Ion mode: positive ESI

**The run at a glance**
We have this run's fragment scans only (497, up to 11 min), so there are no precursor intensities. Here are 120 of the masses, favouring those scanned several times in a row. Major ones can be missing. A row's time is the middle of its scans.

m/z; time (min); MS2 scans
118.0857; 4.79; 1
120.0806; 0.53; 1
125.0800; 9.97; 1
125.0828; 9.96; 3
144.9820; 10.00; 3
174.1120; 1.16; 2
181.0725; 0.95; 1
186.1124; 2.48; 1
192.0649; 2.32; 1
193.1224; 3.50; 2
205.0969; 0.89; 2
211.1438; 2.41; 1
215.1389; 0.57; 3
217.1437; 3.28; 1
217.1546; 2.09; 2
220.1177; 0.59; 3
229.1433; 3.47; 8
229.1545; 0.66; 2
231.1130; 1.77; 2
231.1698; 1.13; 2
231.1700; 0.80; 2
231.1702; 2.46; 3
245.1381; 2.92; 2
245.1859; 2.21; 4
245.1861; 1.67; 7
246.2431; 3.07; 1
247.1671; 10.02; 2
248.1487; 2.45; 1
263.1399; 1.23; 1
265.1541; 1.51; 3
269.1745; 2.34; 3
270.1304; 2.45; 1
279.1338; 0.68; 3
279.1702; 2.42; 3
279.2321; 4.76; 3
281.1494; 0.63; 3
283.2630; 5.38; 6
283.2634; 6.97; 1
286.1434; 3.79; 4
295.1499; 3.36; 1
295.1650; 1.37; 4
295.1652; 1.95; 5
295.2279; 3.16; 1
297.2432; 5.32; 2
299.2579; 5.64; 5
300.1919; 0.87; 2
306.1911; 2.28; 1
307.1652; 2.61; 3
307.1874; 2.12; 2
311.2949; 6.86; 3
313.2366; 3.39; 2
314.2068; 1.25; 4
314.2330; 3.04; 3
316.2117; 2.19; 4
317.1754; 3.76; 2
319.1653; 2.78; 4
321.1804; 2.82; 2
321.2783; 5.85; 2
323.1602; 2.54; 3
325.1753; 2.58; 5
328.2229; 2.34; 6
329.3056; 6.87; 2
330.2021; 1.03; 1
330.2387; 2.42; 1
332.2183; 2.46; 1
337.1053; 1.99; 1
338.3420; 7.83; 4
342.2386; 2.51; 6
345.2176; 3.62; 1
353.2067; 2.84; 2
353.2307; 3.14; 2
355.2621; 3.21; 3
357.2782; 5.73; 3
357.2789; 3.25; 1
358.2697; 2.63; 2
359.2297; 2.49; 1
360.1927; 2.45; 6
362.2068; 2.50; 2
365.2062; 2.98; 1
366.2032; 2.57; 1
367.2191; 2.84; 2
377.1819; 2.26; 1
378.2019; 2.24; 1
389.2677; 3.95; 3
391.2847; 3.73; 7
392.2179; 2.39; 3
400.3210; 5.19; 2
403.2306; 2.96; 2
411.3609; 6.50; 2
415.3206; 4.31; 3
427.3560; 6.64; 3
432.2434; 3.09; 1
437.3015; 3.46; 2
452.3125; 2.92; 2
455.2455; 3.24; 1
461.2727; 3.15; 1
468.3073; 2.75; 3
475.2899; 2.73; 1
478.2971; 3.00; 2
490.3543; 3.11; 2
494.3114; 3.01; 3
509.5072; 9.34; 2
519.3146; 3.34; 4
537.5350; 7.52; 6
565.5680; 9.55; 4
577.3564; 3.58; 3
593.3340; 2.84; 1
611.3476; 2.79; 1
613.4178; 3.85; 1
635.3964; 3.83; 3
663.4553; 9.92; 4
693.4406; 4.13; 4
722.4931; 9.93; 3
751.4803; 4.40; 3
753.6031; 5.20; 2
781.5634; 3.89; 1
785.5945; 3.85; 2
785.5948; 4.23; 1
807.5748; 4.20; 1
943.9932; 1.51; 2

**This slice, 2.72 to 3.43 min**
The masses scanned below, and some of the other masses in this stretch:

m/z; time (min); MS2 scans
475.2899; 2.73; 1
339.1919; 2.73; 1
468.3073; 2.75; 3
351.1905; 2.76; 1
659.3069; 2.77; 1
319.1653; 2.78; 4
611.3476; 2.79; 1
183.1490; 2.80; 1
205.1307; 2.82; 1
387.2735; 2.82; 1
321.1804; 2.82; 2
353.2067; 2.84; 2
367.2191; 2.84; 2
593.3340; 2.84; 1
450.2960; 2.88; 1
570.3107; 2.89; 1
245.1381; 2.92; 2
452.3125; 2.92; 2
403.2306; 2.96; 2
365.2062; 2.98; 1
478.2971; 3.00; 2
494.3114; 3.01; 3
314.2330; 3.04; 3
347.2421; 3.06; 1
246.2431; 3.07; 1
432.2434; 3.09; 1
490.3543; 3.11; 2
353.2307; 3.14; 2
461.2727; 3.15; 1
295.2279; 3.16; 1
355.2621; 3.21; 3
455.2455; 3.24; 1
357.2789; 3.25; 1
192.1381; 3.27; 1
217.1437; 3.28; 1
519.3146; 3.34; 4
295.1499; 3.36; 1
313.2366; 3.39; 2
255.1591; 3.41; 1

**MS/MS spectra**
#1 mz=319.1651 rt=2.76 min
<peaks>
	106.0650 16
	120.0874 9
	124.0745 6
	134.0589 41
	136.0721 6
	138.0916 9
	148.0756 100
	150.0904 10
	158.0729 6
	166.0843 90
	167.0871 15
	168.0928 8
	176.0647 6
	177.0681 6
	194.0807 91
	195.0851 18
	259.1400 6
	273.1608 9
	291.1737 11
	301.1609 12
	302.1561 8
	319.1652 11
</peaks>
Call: C17H23N2O4+; most likely C17H22N2O4 as [M+H]+. No structure assigned. Estimated probability 0.93.
Peaks: 106.0650 = C7H8N+; 124.0745 = C7H10NO+ (loss of C10H13NO3); 134.0589 = C8H8NO+ (loss of C9H15NO3); 138.0916 = C8H12NO+ (loss of C9H11NO3); 148.0756 = C9H10NO+ (loss of C8H13NO3); 150.0904 = C9H12NO+ (loss of C8H11NO3); 194.0807 = C10H12NO3+ (loss of C7H11NO); 273.1608 = C16H21N2O2+ (loss of CH2O2); 319.1652 = C17H23N2O4+ precursor

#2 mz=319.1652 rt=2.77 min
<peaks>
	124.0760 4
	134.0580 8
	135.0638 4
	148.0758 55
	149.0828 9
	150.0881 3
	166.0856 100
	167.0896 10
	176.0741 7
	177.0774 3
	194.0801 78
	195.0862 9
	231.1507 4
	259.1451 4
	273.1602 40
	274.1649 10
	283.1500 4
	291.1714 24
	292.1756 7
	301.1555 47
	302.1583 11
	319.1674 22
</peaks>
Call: C17H23N2O4+; most likely C17H22N2O4 as [M+H]+. No structure assigned. Estimated probability 0.96.
Peaks: 148.0758 = C9H10NO+ (loss of C8H13NO3); 166.0856 = C9H12NO2+ (loss of C8H11NO2); 194.0801 = C10H12NO3+ (loss of C7H11NO); 259.1451 = C15H19N2O2+ (loss of C2H4O2); 273.1602 = C16H21N2O2+ (loss of CH2O2); 291.1714 = C16H23N2O3+ (loss of CO); 301.1555 = C17H21N2O3+ (loss of H2O); 319.1674 = C17H23N2O4+ precursor

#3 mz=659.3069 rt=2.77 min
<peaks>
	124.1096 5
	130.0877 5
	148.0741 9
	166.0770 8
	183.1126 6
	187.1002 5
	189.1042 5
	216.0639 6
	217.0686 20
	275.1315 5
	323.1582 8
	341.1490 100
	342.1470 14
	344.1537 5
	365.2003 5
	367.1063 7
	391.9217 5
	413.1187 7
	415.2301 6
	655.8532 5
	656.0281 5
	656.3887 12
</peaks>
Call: Appears at about the same time as scan 1, and the two masses fit one molecule, C17H22N2O4, as [M+H]+ there and [2M+Na]+ here. That would make the ion C34H44N4NaO8+.
Peaks: 124.1096 = C6H15NNa+; 183.1126 = C9H15N2O2+; 275.1315 = C8H20N4NaO5+; 367.1063 = C21H16N2NaO3+

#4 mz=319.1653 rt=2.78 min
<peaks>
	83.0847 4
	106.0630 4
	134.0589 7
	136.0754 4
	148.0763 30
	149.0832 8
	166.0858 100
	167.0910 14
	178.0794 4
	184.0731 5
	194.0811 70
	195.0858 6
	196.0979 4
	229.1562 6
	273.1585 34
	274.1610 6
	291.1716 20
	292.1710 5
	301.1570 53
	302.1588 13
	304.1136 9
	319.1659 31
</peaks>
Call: C17H23N2O4+; most likely C17H22N2O4 as [M+H]+. No structure assigned. Estimated probability 0.93.
Peaks: 83.0847 = C6H11+; 134.0589 = C8H8NO+ (loss of C9H15NO3); 136.0754 = C8H10NO+ (loss of C9H13NO3); 148.0763 = C9H10NO+ (loss of C8H13NO3); 166.0858 = C9H12NO2+ (loss of C8H11NO2); 194.0811 = C10H12NO3+ (loss of C7H11NO); 196.0979 = C10H14NO3+ (loss of C7H9NO); 273.1585 = C16H21N2O2+ (loss of CH2O2); 291.1716 = C16H23N2O3+ (loss of CO)

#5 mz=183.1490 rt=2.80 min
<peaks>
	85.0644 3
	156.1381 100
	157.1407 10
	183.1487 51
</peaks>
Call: C10H19N2O+; most likely C10H18N2O as [M+H]+. No structure assigned. Estimated probability 0.99.
Peaks: 156.1381 = C9H18NO+ (loss of HCN); 183.1487 = C10H19N2O+ precursor

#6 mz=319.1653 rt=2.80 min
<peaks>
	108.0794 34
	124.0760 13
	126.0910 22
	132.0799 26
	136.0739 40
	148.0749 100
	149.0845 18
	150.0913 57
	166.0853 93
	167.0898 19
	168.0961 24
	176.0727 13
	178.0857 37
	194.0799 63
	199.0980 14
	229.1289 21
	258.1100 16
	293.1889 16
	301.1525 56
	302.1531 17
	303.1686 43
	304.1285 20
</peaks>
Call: C17H23N2O4+; most likely C17H22N2O4 as [M+H]+. No structure assigned. Estimated probability 0.77.
Peaks: 124.0760 = C7H10NO+ (loss of C10H13NO3); 126.0910 = C7H12NO+ (loss of C10H11NO3); 132.0799 = C9H10N+ (loss of C8H13NO4); 148.0749 = C9H10NO+ (loss of C8H13NO3); 150.0913 = C9H12NO+ (loss of C8H11NO3); 166.0853 = C9H12NO2+ (loss of C8H11NO2); 178.0857 = C10H12NO2+ (loss of C7H11NO2); 194.0799 = C10H12NO3+ (loss of C7H11NO); 199.0980 = C13H13NO+•; 301.1525 = C17H21N2O3+ (loss of H2O)

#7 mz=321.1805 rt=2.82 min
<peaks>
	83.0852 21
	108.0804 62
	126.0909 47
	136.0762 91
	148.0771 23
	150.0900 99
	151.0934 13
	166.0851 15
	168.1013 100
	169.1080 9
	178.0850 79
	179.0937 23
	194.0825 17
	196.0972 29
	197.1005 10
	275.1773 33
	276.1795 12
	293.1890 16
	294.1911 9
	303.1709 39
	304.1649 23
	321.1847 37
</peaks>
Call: Tentative composition C17H25N2O4+. Estimated probability 0.56.
Peaks: 83.0852 = C6H11+; 108.0804 = C7H10N+; 126.0909 = C7H12NO+ (loss of C10H13NO3); 136.0762 = C8H10NO+ (loss of C9H15NO3); 166.0851 = C9H12NO2+ (loss of C8H13NO2); 168.1013 = C9H14NO2+ (loss of C8H11NO2); 178.0850 = C10H12NO2+ (loss of C7H13NO2); 179.0937 = C10H13NO2+•; 196.0972 = C10H14NO3+ (loss of C7H11NO); 303.1709 = C17H23N2O3+ (loss of H2O)

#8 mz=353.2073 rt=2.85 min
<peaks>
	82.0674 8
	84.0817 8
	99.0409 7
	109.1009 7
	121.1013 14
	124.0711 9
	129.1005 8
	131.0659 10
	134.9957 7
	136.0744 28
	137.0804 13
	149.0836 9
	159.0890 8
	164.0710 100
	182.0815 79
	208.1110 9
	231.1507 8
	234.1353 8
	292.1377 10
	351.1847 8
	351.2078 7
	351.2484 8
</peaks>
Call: Tentative composition C18H29N2O5+. Estimated probability 0.80.
Peaks: 84.0817 = C5H10N+; 109.1009 = C8H13+; 121.1013 = C9H13+; 136.0744 = C8H10NO+; 164.0710 = C9H10NO2+ (loss of C9H19NO3); 182.0815 = C9H12NO3+ (loss of C9H17NO2); 208.1110 = C15H14N+

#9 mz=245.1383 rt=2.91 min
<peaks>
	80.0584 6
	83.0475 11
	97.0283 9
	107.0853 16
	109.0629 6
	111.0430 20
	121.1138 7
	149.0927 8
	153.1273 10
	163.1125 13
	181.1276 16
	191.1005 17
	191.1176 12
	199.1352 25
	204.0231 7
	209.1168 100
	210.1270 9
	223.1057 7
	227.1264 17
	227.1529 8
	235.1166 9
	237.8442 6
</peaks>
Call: Ion formula C12H21O5+; adduct and structure open. Estimated probability 0.95.
Peaks: 97.0283 = C5H5O2+ (loss of C7H16O3); 107.0853 = C8H11+ (loss of C4H10O5); 111.0430 = C6H7O2+ (loss of C6H14O3); 153.1273 = C10H17O+ (loss of C2H4O4); 163.1125 = C11H15O+; 209.1168 = C12H17O3+ (loss of 2 H2O); 227.1264 = C12H19O4+ (loss of H2O)

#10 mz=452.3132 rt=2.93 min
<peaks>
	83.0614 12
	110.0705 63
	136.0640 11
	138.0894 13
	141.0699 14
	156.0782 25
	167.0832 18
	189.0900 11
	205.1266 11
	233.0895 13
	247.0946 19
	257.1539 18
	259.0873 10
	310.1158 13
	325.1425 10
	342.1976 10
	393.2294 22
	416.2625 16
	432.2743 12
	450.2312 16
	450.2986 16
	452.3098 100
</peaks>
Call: Tentative composition C24H42N3O5+. This scan alone may not settle the call.

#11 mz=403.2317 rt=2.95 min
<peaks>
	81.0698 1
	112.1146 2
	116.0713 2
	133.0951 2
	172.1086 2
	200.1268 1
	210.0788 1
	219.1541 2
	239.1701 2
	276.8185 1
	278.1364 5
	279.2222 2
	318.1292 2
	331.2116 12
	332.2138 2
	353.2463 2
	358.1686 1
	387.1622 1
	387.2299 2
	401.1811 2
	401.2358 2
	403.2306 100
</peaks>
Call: Fragments with one fitting formula: 116.0713 C5H10NO2+, 81.0698 C6H9+.

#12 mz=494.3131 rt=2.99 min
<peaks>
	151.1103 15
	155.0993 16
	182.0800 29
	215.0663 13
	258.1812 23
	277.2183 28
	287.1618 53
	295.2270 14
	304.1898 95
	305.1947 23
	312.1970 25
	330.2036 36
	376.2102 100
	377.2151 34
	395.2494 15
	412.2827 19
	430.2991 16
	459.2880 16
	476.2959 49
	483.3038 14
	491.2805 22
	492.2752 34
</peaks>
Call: Tentative composition C27H44NO7+. This scan alone may not settle the call.

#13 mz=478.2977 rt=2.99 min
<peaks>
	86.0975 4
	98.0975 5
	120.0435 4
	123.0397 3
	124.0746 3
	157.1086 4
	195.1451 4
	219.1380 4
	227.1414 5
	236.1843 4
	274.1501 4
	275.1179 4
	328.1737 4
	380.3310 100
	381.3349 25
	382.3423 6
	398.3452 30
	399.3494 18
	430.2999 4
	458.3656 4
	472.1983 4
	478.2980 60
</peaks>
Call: Tentative composition C27H44NO4S+. Estimated probability 0.63.
Peaks: 227.1414 = C16H19O+; 236.1843 = C11H26NO4+; 380.3310 = C27H42N+ (loss of H2O4S); 478.2980 = C27H44NO4S+ precursor

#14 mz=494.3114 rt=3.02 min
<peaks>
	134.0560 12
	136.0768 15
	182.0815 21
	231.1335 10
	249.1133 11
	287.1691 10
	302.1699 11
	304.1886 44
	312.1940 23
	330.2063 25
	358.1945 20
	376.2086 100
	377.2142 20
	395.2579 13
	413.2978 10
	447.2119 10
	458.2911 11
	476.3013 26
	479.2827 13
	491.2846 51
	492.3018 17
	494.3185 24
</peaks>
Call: Tentative composition C27H44NO7+. This scan alone may not settle the call.

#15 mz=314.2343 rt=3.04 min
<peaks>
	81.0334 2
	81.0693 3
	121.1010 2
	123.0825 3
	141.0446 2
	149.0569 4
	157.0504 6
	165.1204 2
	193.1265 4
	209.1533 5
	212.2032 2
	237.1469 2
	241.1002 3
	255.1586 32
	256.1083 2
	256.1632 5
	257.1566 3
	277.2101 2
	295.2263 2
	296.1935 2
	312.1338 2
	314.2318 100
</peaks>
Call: Tentative composition C17H32NO4+. This scan alone may not settle the call. Estimated probability 0.75.
Peaks: 81.0334 = C5H5O+; 81.0693 = C6H9+; 121.1010 = C9H13+ (loss of C8H19NO4); 157.0504 = C7H9O4+ (loss of C10H23N); 209.1533 = C13H21O2+ (loss of C4H11NO2); 237.1469 = C14H21O3+; 255.1586 = C14H23O4+ (loss of C3H9N); 314.2318 = C17H32NO4+ precursor

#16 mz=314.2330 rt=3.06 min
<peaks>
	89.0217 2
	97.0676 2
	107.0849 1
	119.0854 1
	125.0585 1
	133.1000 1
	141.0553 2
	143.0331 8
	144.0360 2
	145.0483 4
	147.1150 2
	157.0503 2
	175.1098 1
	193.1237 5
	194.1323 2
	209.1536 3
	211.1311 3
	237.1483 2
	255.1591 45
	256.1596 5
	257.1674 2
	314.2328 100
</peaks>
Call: Tentative composition C17H32NO4+. Estimated probability 0.76.
Peaks: 141.0553 = C7H9O3+ (loss of C10H23NO); 143.0331 = C6H7O4+ (loss of C11H25N); 145.0483 = C6H9O4+ (loss of C11H23N); 157.0503 = C7H9O4+ (loss of C10H23N); 209.1536 = C13H21O2+ (loss of C4H11NO2); 237.1483 = C14H21O3+; 255.1591 = C14H23O4+ (loss of C3H9N); 314.2328 = C17H32NO4+ precursor

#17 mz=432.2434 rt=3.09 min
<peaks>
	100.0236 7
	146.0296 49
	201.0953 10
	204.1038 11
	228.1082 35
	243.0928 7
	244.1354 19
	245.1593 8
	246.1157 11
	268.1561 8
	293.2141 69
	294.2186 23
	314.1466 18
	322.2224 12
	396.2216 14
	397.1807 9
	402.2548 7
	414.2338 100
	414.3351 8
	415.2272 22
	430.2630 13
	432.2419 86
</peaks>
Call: Mass differences fit H2O to 414.2338, 2 H2O to 396.2216.

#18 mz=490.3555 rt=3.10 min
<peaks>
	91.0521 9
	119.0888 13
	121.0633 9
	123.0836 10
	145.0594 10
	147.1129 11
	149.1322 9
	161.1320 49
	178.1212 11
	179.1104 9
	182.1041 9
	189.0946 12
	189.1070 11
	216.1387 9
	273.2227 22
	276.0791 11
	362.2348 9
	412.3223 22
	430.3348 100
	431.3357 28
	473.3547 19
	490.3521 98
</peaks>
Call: Ion formula C29H48NO5+; adduct and structure open. This scan alone may not settle the call.

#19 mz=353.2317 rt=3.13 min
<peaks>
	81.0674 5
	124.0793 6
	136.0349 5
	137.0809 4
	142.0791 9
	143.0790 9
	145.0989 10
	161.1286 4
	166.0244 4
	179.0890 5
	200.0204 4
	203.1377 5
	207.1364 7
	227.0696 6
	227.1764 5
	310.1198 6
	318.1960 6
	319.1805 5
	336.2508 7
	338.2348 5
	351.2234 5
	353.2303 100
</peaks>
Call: Tentative composition C20H33O5+. This scan alone may not settle the call.

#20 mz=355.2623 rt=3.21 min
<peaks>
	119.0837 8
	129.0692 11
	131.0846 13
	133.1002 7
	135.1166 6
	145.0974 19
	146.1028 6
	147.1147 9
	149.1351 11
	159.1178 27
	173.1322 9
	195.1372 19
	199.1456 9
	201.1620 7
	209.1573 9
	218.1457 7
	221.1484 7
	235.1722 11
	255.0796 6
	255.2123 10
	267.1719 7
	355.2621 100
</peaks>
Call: Ion formula C24H35O2+; adduct and structure open. This scan alone may not settle the call.

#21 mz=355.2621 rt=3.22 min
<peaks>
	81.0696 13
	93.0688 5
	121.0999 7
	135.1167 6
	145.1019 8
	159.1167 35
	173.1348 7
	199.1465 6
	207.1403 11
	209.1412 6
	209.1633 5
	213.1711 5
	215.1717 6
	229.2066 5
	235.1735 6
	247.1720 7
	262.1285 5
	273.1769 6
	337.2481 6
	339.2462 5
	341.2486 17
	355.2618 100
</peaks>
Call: Tentative composition C24H35O2+.

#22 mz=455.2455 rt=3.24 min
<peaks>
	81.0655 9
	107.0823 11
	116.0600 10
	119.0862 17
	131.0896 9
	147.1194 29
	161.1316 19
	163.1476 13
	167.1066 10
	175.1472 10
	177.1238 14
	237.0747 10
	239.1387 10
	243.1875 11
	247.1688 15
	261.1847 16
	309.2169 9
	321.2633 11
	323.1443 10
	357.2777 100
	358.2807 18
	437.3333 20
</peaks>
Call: Ion formula C24H39O6S+; adduct and structure open. Estimated probability 0.92. Likely class: Steroids and steroid derivatives.
Candidates, with the chance of each: 21% CC(CCC(=O)O)C1CCC2C3CC=C4CC(OS(=O)(=O)O)CCC4(C)C3CCC12C as [M+H]+; 8% Chenodeoxycholic acid sulfate, CC(CCC(=O)O)C1CCC2C3C(OS(=O)(=O)O)CC4CC(O)CCC4(C)C3CCC12C as [M+H-H2O]+; 71% not listed
Peaks: 119.0862 = C9H11+; 131.0896 = C7H15S+; 147.1194 = C8H19S+; 161.1316 = C12H17+; 163.1476 = C12H19+; 167.1066 = C10H15O2+; 175.1472 = C13H19+; 237.0747 = C12H13O5+; 247.1688 = C16H23O2+; 261.1847 = C17H25O2+ (loss of C7H14O4S); 323.1443 = C21H23OS+; 357.2777 = C24H37O2+ (loss of H2O4S)

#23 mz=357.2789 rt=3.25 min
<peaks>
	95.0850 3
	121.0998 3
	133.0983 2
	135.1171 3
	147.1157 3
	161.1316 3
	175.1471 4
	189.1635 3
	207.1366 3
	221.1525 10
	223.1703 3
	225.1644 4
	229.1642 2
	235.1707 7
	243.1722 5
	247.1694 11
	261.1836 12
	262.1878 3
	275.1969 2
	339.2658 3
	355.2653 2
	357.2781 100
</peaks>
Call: Ion formula C24H37O2+; adduct and structure open. Estimated probability 1.00. Likely class: Steroids and steroid derivatives.
Peaks: 95.0850 = C7H11+; 135.1171 = C10H15+; 147.1157 = C11H15+; 161.1316 = C12H17+ (loss of C12H20O2); 175.1471 = C13H19+ (loss of C11H18O2); 189.1635 = C14H21+ (loss of C10H16O2); 207.1366 = C13H19O2+ (loss of C11H18); 221.1525 = C14H21O2+ (loss of C10H16); 223.1703 = C14H23O2+ (loss of C10H14); 225.1644 = C17H21+ (loss of C7H16O2); 247.1694 = C16H23O2+ (loss of C8H14); 261.1836 = C17H25O2+ (loss of C7H12); 339.2658 = C24H35O+ (loss of H2O); 357.2781 = C24H37O2+ precursor

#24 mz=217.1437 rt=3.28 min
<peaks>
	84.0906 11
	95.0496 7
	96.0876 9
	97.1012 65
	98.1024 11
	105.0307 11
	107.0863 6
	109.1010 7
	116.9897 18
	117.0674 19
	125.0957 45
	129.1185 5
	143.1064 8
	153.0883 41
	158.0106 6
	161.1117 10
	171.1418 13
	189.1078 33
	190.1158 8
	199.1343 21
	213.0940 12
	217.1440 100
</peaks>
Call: C11H21O4+; most likely C11H20O4 as [M+H]+. No structure assigned.

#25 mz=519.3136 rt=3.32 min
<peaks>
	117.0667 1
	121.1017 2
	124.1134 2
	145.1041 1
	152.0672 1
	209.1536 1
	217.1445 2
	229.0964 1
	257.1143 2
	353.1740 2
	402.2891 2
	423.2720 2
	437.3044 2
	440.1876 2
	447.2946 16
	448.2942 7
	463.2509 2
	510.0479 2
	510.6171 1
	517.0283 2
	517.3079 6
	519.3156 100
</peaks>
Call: Mass differences fit C4H8 to 463.2509. Fragments with one fitting formula: 121.1017 C9H13+.

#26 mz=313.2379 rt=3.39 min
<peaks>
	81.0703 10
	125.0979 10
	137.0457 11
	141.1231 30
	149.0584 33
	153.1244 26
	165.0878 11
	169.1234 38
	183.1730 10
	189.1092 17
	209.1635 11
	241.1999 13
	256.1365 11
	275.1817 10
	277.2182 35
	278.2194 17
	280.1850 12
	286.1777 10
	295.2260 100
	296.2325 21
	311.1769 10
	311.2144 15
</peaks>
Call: C18H33O4+; most likely C18H32O4 as [M+H]+. No structure assigned.

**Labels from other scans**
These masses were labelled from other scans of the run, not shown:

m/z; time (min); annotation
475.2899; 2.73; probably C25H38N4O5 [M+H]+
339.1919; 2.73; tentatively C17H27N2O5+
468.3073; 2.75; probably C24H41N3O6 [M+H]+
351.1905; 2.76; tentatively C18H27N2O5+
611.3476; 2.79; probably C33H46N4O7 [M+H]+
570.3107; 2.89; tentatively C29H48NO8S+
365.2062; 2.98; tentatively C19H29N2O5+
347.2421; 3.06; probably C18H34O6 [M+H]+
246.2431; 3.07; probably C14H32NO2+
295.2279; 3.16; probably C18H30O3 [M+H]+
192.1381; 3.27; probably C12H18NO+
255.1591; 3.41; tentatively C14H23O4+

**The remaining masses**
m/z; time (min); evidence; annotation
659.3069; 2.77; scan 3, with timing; probably [2M+Na]+ of the molecule that gives 319.1653 (C17H22N2O4)
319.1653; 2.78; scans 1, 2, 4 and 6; probably C17H22N2O4 [M+H]+
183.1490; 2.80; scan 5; probably C10H18N2O [M+H]+
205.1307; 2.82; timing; probably [M+Na]+ of the molecule that gives 183.1490 (C10H18N2O)
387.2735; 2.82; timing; probably [2M+Na]+ of the molecule that gives 183.1490 (C10H18N2O)
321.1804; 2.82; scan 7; tentatively C17H25N2O4+
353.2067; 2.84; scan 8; tentatively C18H29N2O5+
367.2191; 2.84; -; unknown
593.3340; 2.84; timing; probably [M+H-H2O]+ of the molecule that gives 611.3476 (C33H46N4O7)
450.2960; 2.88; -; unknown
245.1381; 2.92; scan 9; C12H21O5+
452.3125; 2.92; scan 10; tentatively C24H42N3O5+
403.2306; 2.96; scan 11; unknown
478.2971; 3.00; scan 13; tentatively C27H44NO4S+
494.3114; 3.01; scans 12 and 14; tentatively C27H44NO7+
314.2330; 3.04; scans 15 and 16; tentatively C17H32NO4+
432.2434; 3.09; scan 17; unknown
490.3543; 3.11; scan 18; probably C29H48NO5+
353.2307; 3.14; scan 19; tentatively C20H33O5+
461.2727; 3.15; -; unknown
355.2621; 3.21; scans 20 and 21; probably C24H35O2+
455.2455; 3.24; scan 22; C24H39O6S+
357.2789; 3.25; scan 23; C24H37O2+
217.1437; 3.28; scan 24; probably C11H20O4 [M+H]+
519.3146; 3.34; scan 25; unknown
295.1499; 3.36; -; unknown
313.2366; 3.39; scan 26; probably C18H32O4 [M+H]+

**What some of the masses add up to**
- At 2.78 min, 2 masses probably come from one molecule, C17H22N2O4: 319.1653 [M+H]+ and 659.3069 [2M+Na]+.
- At 2.79 min, 2 masses probably come from one molecule, C33H46N4O7: 611.3476 [M+H]+ and 593.3340 [M+H-H2O]+.
- At 2.80 min, 3 masses probably come from one molecule, C10H18N2O: 183.1490 [M+H]+, 205.1307 [M+Na]+ and 387.2735 [2M+Na]+.